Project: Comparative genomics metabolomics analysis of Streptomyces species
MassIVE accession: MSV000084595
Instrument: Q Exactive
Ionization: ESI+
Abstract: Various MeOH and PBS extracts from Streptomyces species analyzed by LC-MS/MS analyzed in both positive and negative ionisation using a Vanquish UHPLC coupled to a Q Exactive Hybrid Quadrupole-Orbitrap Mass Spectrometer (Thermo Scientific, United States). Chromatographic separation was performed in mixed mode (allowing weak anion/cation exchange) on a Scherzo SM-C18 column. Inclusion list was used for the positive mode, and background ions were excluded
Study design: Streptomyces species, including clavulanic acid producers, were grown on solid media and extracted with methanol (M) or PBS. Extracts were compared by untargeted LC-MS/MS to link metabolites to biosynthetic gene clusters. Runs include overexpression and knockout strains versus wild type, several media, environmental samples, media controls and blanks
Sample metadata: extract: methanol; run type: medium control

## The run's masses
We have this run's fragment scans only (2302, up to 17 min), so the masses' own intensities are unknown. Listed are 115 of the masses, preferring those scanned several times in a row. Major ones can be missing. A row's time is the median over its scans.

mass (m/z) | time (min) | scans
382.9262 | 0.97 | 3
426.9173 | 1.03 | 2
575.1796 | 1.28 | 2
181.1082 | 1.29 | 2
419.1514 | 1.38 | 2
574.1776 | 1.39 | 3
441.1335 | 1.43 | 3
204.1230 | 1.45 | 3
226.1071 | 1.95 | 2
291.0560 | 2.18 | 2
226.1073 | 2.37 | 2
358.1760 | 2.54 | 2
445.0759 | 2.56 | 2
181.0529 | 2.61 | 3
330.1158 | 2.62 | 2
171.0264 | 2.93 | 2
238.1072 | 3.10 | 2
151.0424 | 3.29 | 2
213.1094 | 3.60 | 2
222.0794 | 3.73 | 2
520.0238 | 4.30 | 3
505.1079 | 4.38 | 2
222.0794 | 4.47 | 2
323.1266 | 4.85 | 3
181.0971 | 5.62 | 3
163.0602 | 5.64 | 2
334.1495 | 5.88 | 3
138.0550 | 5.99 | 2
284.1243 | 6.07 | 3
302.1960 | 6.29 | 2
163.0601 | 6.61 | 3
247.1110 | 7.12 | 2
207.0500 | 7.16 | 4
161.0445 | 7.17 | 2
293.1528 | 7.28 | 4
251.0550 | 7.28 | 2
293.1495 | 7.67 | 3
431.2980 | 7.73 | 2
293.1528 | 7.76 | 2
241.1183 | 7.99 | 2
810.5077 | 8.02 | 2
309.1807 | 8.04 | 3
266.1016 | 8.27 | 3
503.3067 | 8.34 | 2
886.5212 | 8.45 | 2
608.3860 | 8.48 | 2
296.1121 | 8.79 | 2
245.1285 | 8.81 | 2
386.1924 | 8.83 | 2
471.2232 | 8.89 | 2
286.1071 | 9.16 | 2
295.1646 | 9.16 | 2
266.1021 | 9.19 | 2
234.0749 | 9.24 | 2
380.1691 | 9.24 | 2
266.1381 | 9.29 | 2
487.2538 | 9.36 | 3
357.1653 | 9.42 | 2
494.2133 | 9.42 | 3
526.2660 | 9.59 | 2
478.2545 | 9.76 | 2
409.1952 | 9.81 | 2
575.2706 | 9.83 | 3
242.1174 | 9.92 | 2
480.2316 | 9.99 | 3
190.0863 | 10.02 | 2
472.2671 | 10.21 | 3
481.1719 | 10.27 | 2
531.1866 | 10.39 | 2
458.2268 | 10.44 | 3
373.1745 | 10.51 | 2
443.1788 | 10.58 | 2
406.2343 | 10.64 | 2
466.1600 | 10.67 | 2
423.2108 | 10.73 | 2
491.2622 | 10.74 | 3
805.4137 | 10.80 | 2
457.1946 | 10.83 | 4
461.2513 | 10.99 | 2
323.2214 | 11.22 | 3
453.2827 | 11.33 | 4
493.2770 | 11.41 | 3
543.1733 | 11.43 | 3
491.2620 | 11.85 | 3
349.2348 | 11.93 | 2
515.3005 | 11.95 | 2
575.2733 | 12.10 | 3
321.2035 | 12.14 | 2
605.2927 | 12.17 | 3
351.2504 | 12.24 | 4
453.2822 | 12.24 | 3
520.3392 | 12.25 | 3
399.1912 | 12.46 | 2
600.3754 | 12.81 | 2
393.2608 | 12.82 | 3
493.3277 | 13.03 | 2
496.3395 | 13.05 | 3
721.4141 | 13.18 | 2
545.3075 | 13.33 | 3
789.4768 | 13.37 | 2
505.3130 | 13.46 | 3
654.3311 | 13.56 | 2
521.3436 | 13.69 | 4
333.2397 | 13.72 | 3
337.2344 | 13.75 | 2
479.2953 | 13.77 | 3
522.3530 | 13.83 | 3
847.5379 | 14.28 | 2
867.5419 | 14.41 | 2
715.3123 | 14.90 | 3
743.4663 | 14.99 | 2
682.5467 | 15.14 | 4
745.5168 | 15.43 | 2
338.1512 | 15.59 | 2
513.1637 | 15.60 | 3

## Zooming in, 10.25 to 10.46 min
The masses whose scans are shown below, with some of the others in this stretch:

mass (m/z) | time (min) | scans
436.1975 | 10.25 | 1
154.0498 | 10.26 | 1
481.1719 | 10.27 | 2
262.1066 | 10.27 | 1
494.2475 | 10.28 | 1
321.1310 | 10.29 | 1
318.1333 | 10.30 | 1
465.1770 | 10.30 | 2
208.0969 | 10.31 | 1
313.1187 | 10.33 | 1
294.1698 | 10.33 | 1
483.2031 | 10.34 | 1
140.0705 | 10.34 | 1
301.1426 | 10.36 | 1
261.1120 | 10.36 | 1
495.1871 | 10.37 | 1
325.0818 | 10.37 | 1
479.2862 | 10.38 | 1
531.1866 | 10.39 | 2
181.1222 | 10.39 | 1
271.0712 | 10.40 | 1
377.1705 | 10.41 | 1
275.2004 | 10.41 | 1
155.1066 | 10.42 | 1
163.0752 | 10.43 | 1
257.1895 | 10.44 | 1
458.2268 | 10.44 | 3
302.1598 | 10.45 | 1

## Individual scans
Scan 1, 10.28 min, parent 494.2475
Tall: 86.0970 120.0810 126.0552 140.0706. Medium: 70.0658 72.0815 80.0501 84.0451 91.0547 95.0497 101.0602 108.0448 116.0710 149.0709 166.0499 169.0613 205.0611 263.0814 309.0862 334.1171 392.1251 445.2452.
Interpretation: Low-mass fragments fit 169.0613 C7H9N2O3+, 166.0499 C8H8NO3+, 149.0709 C8H9N2O+, 140.0706 C7H10NO2+, 126.0552 C6H8NO2+, 120.0810 C8H10N+, 116.0710 C5H10NO2+, 108.0448 C6H6NO+, 101.0602 C5H9O2+, 95.0497 C6H7O+, 91.0547 C7H7+, 86.0970 C5H12N+, 80.0501 C5H6N+. Ranked ion formulas (unconfirmed): C28H36N3O3S+ 0.18; C22H37N3NaO8+ 0.11.

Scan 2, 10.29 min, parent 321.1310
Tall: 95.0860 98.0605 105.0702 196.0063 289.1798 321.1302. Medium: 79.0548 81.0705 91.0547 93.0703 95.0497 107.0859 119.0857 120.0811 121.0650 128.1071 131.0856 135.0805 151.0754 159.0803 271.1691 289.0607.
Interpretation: Low-mass fragments fit 159.0803 C11H11O+, 135.0805 C9H11O+, 131.0856 C10H11+, 128.1071 C7H14NO+, 121.0650 C8H9O+, 120.0811 C8H10N+, 119.0857 C9H11+, 107.0859 C8H11+, 105.0702 C8H9+, 98.0605 C5H8NO+, 95.0860 C7H11+, 95.0497 C6H7O+, 93.0703 C7H9+, 91.0547 C7H7+, 81.0705 C6H9+, 79.0548 C6H7+.

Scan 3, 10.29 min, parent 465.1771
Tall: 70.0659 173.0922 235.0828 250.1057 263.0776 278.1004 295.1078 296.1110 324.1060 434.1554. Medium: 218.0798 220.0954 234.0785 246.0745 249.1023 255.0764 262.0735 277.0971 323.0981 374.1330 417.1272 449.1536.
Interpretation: Low-mass fragments fit 173.0922 C7H13N2O3+.

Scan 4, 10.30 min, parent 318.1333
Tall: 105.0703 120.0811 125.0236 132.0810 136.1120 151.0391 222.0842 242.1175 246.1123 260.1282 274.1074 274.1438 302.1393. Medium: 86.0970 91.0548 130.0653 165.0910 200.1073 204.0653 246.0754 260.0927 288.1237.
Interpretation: Ion C17H20NO5+, likely [M+H]+ of C17H19NO5; structure open.
Peak formulas, by exact mass: 86.0970: C5H12N+ | 91.0548: C7H7+ | 105.0703: C8H9+ | 120.0811: C8H10N+ | 125.0236: C6H5O3+ | 130.0653: C9H8N+ | 132.0810: C9H10N+ | 136.1120: C9H14N+ | 151.0391: C8H7O3+ | 165.0910: C10H13O2+ | 200.1073: C13H14NO+ | 204.0653: C11H10NO3+ | 242.1175: C15H16NO2+ | 246.1123: C14H16NO3+ | 260.0927: C14H14NO4+ | 260.1282: C15H18NO3+ | 274.1074: C15H16NO4+ | 274.1438: C16H20NO3+ | 288.1237: C16H18NO4+

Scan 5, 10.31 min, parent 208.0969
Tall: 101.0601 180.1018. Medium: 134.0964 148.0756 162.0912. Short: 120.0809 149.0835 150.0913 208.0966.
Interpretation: Ion formula C11H14NO3+; adduct and structure open.
Peak formulas, by exact mass: 101.0601: C5H9O2+ | 120.0809: C8H10N+ | 134.0964: C9H12N+ | 148.0756: C9H10NO+ | 150.0913: C9H12NO+ | 162.0912: C10H12NO+ | 180.1018: C10H14NO2+ | 208.0966: precursor

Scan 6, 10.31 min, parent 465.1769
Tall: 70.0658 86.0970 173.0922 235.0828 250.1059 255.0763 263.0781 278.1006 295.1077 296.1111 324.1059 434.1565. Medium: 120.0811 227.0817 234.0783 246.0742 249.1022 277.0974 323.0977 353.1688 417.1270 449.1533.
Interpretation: Low-mass fragments fit 173.0922 C7H13N2O3+, 120.0811 C8H10N+, 86.0970 C5H12N+.

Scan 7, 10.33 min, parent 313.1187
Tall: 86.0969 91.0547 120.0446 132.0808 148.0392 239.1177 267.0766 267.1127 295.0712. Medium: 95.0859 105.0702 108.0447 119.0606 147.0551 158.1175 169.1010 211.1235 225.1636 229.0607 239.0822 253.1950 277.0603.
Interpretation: Ion C17H17N2O4+, likely [M+H]+ of C17H16N2O4; structure open. This scan alone may not settle the call.
Peak formulas, by exact mass: 91.0547: C7H7+ | 95.0859: C7H11+ | 105.0702: C8H9+ | 108.0447: C6H6NO+ | 119.0606: C7H7N2+ | 120.0446: C7H6NO+ | 132.0808: C9H10N+ | 147.0551: C8H7N2O+ | 148.0392: C8H6NO2+ | 169.1010: C13H13+ | 211.1235: C14H15N2+ | 229.0607: C12H9N2O3+ | 239.0822: C14H11N2O2+ | 239.1177: C15H15N2O+ | 267.0766: C15H11N2O3+ | 267.1127: C16H15N2O2+

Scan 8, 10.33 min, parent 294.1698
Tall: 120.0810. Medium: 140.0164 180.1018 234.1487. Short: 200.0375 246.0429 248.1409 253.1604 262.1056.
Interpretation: Ion formula C16H24NO4+; adduct and structure open. Likely class: Carboxylic acids and derivatives.
Peak formulas, by exact mass: 120.0810: C8H10N+ | 180.1018: C10H14NO2+ | 234.1487: C14H20NO2+

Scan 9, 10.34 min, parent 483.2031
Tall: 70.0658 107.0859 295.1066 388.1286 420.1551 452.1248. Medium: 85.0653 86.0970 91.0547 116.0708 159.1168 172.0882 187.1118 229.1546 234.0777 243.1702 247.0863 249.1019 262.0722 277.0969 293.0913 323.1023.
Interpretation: Low-mass fragments fit 159.1168 C12H15+, 116.0708 C5H10NO2+, 107.0859 C8H11+, 91.0547 C7H7+, 86.0970 C5H12N+, 85.0653 C5H9O+.

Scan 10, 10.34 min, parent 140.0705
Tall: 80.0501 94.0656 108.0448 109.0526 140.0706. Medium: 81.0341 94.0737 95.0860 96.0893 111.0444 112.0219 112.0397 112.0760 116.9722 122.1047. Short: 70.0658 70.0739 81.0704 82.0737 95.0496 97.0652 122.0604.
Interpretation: Ion formula C7H10NO2+; adduct and structure open.
Peak formulas, by exact mass: 70.0658: C4H8N+ | 80.0501: C5H6N+ | 81.0341: C5H5O+ | 81.0704: C6H9+ | 94.0656: C6H8N+ | 95.0496: C6H7O+ | 97.0652: C6H9O+ | 108.0448: C6H6NO+ | 109.0526: C6H7NO+• | 111.0444: C6H7O2+ | 112.0397: C5H6NO2+ | 112.0760: C6H10NO+ | 122.0604: C7H8NO+ | 140.0706: precursor

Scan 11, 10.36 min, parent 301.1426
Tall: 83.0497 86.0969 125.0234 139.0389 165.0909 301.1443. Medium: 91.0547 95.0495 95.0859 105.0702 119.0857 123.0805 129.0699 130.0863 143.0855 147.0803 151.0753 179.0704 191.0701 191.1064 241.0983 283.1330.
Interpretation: Mass differences fit H2O to 283.1330. Low-mass fragments fit 147.0803 C10H11O+, 143.0855 C11H11+, 139.0389 C7H7O3+, 130.0863 C6H12NO2+, 129.0699 C10H9+, 125.0234 C6H5O3+, 123.0805 C8H11O+, 119.0857 C9H11+, 105.0702 C8H9+, 95.0859 C7H11+, 95.0495 C6H7O+, 91.0547 C7H7+, 86.0969 C5H12N+, 83.0497 C5H7O+.

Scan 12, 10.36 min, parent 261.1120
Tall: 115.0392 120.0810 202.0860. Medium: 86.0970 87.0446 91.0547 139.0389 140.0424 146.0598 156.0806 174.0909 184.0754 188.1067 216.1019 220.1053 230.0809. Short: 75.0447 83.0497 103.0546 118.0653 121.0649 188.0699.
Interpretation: Low-mass fragments fit 156.0806 C11H10N+, 139.0389 C7H7O3+, 121.0649 C8H9O+, 120.0810 C8H10N+, 118.0653 C8H8N+, 115.0392 C5H7O3+, 103.0546 C8H7+, 91.0547 C7H7+, 87.0446 C4H7O2+, 86.0970 C5H12N+, 83.0497 C5H7O+, 75.0447 C3H7O2+.

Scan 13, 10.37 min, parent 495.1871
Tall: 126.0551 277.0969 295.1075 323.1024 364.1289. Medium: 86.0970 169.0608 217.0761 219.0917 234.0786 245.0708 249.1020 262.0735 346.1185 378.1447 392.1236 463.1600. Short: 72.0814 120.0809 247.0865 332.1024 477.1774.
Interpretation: Low-mass fragments fit 169.0608 C7H9N2O3+, 126.0551 C6H8NO2+, 120.0809 C8H10N+, 86.0970 C5H12N+.

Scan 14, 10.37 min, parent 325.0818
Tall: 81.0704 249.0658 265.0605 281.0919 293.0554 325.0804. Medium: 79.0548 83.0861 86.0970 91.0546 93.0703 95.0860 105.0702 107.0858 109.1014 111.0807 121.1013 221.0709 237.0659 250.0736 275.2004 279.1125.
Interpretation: Tentative composition C17H13N2O5+.
Peak formulas, by exact mass: 79.0548: C6H7+ | 91.0546: C7H7+ | 221.0709: C14H9N2O+ | 237.0659: C14H9N2O2+ | 249.0658: C15H9N2O2+ | 250.0736: C15H10N2O2+• | 265.0605: C15H9N2O3+ | 281.0919: C16H13N2O3+ | 293.0554: C16H9N2O4+ | 325.0804: precursor

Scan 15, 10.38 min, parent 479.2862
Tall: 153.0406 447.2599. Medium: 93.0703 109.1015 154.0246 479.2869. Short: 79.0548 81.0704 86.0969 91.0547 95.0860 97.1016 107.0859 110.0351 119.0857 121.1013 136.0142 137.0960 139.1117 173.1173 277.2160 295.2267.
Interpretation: Tentative composition C24H39N4O6+.
Peak formulas, by exact mass: 79.0548: C6H7+ | 81.0704: C6H9+ | 91.0547: C7H7+ | 93.0703: C7H9+ | 95.0860: C7H11+ | 97.1016: C7H13+ | 107.0859: C8H11+ | 109.1015: C8H13+ | 110.0351: C4H4N3O+ | 119.0857: C9H11+ | 121.1013: C9H13+ | 139.1117: C9H15O+ | 154.0246: C5H4N3O3+ | 173.1173: C9H17O3+ | 277.2160: C18H29O2+ | 447.2599: C23H35N4O5+ | 479.2869: precursor

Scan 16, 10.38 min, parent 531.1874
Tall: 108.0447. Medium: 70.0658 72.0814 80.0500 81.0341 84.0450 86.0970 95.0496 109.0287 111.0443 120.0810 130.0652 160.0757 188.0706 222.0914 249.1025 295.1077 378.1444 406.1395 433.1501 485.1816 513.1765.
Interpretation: Ranked ion formulas (unconfirmed): C28H27N4O7+ 0.52. Top candidate: [M+H]+ of C28H26N4O7. If C28H27N4O7+: fragment formulas: 513.1765 C28H25N4O6+, 485.1816 C27H25N4O5+, 406.1395 C22H20N3O5+, 378.1444 C21H20N3O4+, 295.1077 C17H15N2O3+, 249.1025 C16H13N2O+, 222.0914 C15H12NO+, 188.0706 C11H10NO2+, 160.0757 C10H10NO+, 130.0652 C9H8N+, 120.0810 C8H10N+, 111.0443 C6H7O2+, 109.0287 C6H5O2+, 108.0447 C6H6NO+, 95.0496 C6H7O+, 86.0970 C5H12N+, 84.0450 C4H6NO+, 81.0341 C5H5O+, 80.0500 C5H6N+, 72.0814 C4H10N+, 70.0658 C4H8N+.

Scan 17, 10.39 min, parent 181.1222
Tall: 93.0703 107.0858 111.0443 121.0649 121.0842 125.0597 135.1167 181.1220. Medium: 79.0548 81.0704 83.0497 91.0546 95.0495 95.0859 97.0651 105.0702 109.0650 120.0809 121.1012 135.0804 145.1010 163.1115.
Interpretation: Best formula C11H16O2 as [M+H]+; not identified further.
Peak formulas, by exact mass: 79.0548: C6H7+ | 81.0704: C6H9+ | 83.0497: C5H7O+ | 91.0546: C7H7+ | 93.0703: C7H9+ | 95.0495: C6H7O+ | 95.0859: C7H11+ | 97.0651: C6H9O+ | 105.0702: C8H9+ | 107.0858: C8H11+ | 109.0650: C7H9O+ | 111.0443: C6H7O2+ | 121.0649: C8H9O+ | 121.1012: C9H13+ | 125.0597: C7H9O2+ | 135.0804: C9H11O+ | 135.1167: C10H15+ | 145.1010: C11H13+ | 163.1115: C11H15O+ | 181.1220: precursor

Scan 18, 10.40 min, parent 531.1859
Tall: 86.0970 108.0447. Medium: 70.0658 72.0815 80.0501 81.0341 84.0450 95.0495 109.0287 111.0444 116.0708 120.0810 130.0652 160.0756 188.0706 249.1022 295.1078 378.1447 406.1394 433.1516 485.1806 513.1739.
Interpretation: Mass differences fit CH2O2 to 485.1806. Low-mass fragments fit 160.0756 C10H10NO+, 130.0652 C9H8N+, 120.0810 C8H10N+, 116.0708 C5H10NO2+, 111.0444 C6H7O2+, 109.0287 C6H5O2+, 108.0447 C6H6NO+, 95.0495 C6H7O+, 86.0970 C5H12N+, 84.0450 C4H6NO+, 81.0341 C5H5O+, 80.0501 C5H6N+.

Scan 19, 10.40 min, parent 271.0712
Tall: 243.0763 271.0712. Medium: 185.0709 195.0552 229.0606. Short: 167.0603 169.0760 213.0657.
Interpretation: Ion C14H11N2O4+, likely [M+H]+ of C14H10N2O4; structure open.
Peak formulas, by exact mass: 169.0760: C11H9N2+ | 185.0709: C11H9N2O+ | 195.0552: C12H7N2O+ | 213.0657: C12H9N2O2+ | 229.0606: C12H9N2O3+ | 243.0763: C13H11N2O3+ | 271.0712: precursor
Possible structures for C14H10N2O4 [M+H]+ (probability): O=C(O)c1cc2c([nH]c3ccccc32)c(C(=O)CO)n1 (in silico) (0.21) | something else (0.79)

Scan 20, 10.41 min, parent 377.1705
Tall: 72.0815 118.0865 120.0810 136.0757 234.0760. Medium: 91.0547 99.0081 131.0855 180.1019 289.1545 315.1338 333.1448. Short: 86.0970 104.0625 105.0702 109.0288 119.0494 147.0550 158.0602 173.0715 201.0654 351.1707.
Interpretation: Low-mass fragments fit 136.0757 C8H10NO+, 131.0855 C10H11+, 120.0810 C8H10N+, 118.0865 C5H12NO2+, 109.0288 C6H5O2+, 105.0702 C8H9+, 99.0081 C4H3O3+, 91.0547 C7H7+, 86.0970 C5H12N+.

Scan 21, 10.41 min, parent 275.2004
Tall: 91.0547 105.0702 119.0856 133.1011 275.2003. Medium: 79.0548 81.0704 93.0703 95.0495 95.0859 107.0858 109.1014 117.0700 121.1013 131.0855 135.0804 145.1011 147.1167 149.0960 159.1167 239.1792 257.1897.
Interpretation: Ion formula C18H27O2+; adduct and structure open. Likely class: Fatty Acyls.
Peak formulas, by exact mass: 79.0548: C6H7+ | 81.0704: C6H9+ | 91.0547: C7H7+ | 93.0703: C7H9+ | 95.0495: C6H7O+ | 95.0859: C7H11+ | 105.0702: C8H9+ | 107.0858: C8H11+ | 109.1014: C8H13+ | 117.0700: C9H9+ | 119.0856: C9H11+ | 121.1013: C9H13+ | 131.0855: C10H11+ | 133.1011: C10H13+ | 135.0804: C9H11O+ | 145.1011: C11H13+ | 147.1167: C11H15+ | 149.0960: C10H13O+ | 159.1167: C12H15+ | 239.1792: C18H23+ | 257.1897: C18H25O+ | 275.2003: precursor

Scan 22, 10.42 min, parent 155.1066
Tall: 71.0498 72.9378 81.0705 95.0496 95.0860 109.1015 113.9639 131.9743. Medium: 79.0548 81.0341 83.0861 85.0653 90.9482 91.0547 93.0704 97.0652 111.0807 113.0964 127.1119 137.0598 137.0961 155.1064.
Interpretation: The ion is best explained as C9H15O2+.
Peak formulas, by exact mass: 71.0498: C4H7O+ | 79.0548: C6H7+ | 81.0341: C5H5O+ | 81.0705: C6H9+ | 83.0861: C6H11+ | 85.0653: C5H9O+ | 91.0547: C7H7+ | 93.0704: C7H9+ | 95.0496: C6H7O+ | 95.0860: C7H11+ | 97.0652: C6H9O+ | 109.1015: C8H13+ | 111.0807: C7H11O+ | 113.0964: C7H13O+ | 127.1119: C8H15O+ | 137.0961: C9H13O+ | 155.1064: precursor

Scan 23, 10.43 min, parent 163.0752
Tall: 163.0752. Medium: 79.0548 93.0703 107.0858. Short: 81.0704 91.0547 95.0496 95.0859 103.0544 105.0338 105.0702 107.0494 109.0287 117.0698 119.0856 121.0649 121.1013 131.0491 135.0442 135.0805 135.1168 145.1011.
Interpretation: Ion formula C10H11O2+; adduct and structure open.
Peak formulas, by exact mass: 79.0548: C6H7+ | 81.0704: C6H9+ | 91.0547: C7H7+ | 93.0703: C7H9+ | 95.0496: C6H7O+ | 103.0544: C8H7+ | 105.0338: C7H5O+ | 105.0702: C8H9+ | 107.0494: C7H7O+ | 107.0858: C8H11+ | 109.0287: C6H5O2+ | 117.0698: C9H9+ | 119.0856: C9H11+ | 121.0649: C8H9O+ | 131.0491: C9H7O+ | 135.0442: C8H7O2+ | 135.0805: C9H11O+ | 163.0752: precursor

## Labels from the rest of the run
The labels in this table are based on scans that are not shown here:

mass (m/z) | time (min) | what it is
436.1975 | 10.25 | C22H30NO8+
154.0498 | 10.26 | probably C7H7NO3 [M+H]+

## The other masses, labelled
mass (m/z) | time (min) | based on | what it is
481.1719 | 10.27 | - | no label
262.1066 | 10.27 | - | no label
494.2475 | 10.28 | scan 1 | no label
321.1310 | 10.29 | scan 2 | no label
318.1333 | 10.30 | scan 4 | probably C17H19NO5 [M+H]+
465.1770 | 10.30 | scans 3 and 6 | no label
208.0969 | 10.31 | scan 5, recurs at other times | C11H14NO3+ (perhaps background, or a peak's tail)
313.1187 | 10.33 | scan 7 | probably C17H16N2O4 [M+H]+
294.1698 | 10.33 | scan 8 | C16H24NO4+
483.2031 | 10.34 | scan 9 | no label
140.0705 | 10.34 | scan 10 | C7H10NO2+
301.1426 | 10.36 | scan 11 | no label
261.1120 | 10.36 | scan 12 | no label
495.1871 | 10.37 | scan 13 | no label
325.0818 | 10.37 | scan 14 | tentatively C17H13N2O5+
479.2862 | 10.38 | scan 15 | tentatively C24H39N4O6+
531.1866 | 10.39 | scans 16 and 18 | no label
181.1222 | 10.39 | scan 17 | probably C11H16O2 [M+H]+
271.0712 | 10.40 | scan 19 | probably C14H10N2O4 [M+H]+
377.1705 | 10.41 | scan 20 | no label
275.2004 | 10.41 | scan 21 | C18H27O2+
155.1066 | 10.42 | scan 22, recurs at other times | C9H15O2+ (perhaps background, or a peak's tail)
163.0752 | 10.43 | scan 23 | C10H11O2+
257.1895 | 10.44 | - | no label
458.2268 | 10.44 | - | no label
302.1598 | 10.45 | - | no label